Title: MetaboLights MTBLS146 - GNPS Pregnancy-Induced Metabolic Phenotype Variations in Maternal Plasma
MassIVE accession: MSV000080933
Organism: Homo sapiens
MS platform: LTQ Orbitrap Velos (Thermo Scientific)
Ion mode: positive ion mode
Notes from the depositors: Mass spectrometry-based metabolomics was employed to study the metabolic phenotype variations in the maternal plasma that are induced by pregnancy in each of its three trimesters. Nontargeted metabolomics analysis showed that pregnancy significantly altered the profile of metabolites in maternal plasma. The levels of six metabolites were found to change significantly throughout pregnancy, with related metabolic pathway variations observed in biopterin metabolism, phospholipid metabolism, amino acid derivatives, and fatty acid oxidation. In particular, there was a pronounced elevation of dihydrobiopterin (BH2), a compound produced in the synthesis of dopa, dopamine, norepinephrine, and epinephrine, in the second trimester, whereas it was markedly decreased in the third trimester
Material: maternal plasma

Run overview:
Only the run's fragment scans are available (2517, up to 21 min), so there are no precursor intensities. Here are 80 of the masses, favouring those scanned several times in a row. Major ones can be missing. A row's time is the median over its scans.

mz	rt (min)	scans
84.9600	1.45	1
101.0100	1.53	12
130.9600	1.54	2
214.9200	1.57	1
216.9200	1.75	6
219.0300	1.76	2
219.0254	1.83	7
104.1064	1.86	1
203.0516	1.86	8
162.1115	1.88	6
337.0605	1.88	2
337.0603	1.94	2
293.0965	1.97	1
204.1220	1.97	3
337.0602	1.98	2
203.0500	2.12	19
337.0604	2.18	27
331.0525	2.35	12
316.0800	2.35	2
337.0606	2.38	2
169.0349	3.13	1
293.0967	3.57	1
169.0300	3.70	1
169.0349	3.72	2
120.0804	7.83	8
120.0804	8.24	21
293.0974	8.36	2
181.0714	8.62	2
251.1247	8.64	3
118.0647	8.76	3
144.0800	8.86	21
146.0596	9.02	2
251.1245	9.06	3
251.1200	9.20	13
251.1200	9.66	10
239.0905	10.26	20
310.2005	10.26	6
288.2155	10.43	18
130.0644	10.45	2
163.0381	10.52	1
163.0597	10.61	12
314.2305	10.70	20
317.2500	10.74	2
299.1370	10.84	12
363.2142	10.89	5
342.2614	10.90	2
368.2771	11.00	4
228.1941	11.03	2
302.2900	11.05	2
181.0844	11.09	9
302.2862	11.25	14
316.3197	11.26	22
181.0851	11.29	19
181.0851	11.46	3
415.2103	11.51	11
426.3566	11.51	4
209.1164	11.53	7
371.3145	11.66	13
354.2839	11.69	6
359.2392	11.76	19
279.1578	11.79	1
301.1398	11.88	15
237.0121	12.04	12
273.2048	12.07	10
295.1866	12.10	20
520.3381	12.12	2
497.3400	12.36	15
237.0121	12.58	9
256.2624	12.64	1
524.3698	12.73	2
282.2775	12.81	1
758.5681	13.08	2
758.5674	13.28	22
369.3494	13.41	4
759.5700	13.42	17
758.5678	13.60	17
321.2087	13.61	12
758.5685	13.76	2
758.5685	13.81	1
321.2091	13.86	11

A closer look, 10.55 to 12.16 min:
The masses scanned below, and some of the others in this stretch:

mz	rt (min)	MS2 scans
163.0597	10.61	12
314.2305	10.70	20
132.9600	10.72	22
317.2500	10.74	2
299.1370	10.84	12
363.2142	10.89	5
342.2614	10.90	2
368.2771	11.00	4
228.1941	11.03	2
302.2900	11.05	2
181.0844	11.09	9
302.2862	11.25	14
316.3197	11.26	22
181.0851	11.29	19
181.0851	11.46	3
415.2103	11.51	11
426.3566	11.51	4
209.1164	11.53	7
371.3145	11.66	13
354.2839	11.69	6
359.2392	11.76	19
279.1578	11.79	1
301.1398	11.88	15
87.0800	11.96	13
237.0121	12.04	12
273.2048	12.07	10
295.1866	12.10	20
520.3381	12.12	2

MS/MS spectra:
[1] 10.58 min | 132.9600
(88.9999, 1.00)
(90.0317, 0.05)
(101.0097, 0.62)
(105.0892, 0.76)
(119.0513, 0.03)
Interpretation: Likely inorganic or metal-containing ion. A better scan would help confirm this.

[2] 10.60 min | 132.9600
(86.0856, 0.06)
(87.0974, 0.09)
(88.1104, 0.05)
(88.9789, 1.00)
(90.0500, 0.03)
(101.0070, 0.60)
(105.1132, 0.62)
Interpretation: Likely inorganic or metal-containing ion. A better scan would help confirm this.

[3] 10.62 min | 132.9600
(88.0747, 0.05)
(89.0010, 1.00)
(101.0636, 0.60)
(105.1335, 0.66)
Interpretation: Likely inorganic or metal-containing ion. A better scan would help confirm this.

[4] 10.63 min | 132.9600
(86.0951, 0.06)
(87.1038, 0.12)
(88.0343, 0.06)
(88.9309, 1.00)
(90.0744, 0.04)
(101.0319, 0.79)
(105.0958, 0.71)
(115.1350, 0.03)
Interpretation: Likely inorganic or metal-containing ion. A better scan would help confirm this.

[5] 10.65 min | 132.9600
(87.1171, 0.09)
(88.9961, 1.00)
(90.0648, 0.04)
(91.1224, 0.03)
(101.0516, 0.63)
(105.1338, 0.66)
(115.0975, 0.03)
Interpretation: Likely inorganic or metal-containing ion. A better scan would help confirm this.

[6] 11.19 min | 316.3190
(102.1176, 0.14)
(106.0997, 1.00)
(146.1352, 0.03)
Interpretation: Ion formula probably C19H42NO2+. A better scan would help confirm this. Much of the strong signal is not assigned to this ion.

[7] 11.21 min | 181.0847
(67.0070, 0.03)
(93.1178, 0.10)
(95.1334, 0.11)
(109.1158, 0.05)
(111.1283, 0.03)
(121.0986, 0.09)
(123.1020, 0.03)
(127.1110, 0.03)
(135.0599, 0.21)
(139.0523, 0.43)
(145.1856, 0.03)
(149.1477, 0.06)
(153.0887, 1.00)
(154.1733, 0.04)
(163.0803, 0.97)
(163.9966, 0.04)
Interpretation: Ion formula probably C10H13O3+. A better scan would help confirm this. Much of the strong signal is not assigned to this ion.

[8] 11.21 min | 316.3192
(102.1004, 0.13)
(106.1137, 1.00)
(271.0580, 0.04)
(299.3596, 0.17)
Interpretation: Ion formula probably C19H42NO2+. A better scan would help confirm this. Much of the strong signal is not assigned to this ion.

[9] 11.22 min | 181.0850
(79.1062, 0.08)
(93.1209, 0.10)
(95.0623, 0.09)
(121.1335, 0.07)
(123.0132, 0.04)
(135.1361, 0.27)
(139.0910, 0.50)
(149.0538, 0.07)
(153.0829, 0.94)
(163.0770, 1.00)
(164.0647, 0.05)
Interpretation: Ion formula probably C10H13O3+. A better scan would help confirm this. Much of the strong signal is not assigned to this ion.

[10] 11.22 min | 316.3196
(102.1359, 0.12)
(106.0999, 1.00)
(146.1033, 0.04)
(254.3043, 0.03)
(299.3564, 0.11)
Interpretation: Ion formula probably C19H42NO2+. A better scan would help confirm this. Much of the strong signal is not assigned to this ion.

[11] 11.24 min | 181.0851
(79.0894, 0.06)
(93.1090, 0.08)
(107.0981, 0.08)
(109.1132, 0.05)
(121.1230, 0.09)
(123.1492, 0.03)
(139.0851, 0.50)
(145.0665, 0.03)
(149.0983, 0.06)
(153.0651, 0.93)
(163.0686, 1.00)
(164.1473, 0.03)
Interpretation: Ion formula probably C10H13O3+. A better scan would help confirm this. Much of the strong signal is not assigned to this ion.

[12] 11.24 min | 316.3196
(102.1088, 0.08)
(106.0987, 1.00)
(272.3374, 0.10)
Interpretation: Ion formula probably C19H42NO2+. A better scan would help confirm this. Much of the strong signal is not assigned to this ion.

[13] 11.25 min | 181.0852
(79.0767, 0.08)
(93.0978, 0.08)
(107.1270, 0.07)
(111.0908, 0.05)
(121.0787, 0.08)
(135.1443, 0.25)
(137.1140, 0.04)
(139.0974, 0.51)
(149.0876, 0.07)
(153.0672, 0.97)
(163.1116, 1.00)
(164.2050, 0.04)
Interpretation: Ion formula probably C10H13O3+. A better scan would help confirm this. Much of the strong signal is not assigned to this ion.

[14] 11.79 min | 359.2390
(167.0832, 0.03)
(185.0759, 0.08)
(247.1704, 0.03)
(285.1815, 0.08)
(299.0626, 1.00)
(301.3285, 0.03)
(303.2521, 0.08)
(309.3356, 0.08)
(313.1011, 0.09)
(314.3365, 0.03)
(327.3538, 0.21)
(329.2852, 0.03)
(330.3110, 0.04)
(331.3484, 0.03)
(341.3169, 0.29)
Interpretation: Likely siloxane background ion. A better scan would help confirm this.

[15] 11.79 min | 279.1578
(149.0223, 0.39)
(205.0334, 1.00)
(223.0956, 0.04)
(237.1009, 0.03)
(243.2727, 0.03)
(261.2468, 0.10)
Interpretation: Composition C16H23O4+; not identified further. A better scan would help confirm this. Much of the strong signal is not assigned to this ion.

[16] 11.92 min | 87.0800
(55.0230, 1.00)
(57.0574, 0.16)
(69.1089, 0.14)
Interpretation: Ion formula probably C5H11O+. A better scan would help confirm this. Much of the strong signal is not assigned to this ion.

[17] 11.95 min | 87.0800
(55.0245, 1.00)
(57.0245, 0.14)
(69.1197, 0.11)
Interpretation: Ion formula probably C5H11O+. A better scan would help confirm this. Much of the strong signal is not assigned to this ion.

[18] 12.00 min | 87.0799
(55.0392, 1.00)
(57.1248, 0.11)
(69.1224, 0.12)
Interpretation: Composition C5H11O+; not identified further. A better scan would help confirm this. Much of the strong signal is not assigned to this ion.

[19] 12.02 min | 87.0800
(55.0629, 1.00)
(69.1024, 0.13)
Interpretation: Composition C5H11O+; not identified further. A better scan would help confirm this. Much of the strong signal is not assigned to this ion.

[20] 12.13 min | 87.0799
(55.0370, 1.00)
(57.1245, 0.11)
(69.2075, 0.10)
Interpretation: Ion formula probably C5H11O+. A better scan would help confirm this. Much of the strong signal is not assigned to this ion.

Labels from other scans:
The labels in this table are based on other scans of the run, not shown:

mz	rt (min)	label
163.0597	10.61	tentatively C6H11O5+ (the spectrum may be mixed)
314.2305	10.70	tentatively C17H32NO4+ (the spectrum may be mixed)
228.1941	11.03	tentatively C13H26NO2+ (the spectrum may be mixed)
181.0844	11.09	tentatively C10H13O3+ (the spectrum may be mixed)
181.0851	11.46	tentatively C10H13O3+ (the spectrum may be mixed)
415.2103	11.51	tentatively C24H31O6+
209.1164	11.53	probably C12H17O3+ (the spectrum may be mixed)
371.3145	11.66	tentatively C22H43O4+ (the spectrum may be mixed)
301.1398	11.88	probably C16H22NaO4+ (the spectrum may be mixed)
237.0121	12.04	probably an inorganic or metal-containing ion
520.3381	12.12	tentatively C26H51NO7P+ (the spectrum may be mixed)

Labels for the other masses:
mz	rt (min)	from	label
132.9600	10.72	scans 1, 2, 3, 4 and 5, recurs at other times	probably an inorganic or metal-containing ion (perhaps background, or a peak's tail)
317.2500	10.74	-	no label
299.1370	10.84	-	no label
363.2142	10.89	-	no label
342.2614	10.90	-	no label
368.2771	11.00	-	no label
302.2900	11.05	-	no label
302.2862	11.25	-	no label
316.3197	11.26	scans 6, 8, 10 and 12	tentatively C19H42NO2+ (the spectrum may be mixed)
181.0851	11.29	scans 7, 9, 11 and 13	tentatively C10H13O3+ (the spectrum may be mixed)
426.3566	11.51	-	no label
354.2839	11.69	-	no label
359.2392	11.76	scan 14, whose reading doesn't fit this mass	no label
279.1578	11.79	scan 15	probably C16H23O4+ (the spectrum may be mixed)
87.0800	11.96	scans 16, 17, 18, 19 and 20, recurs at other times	tentatively C5H11O+ (the spectrum may be mixed) (perhaps background, or a peak's tail)
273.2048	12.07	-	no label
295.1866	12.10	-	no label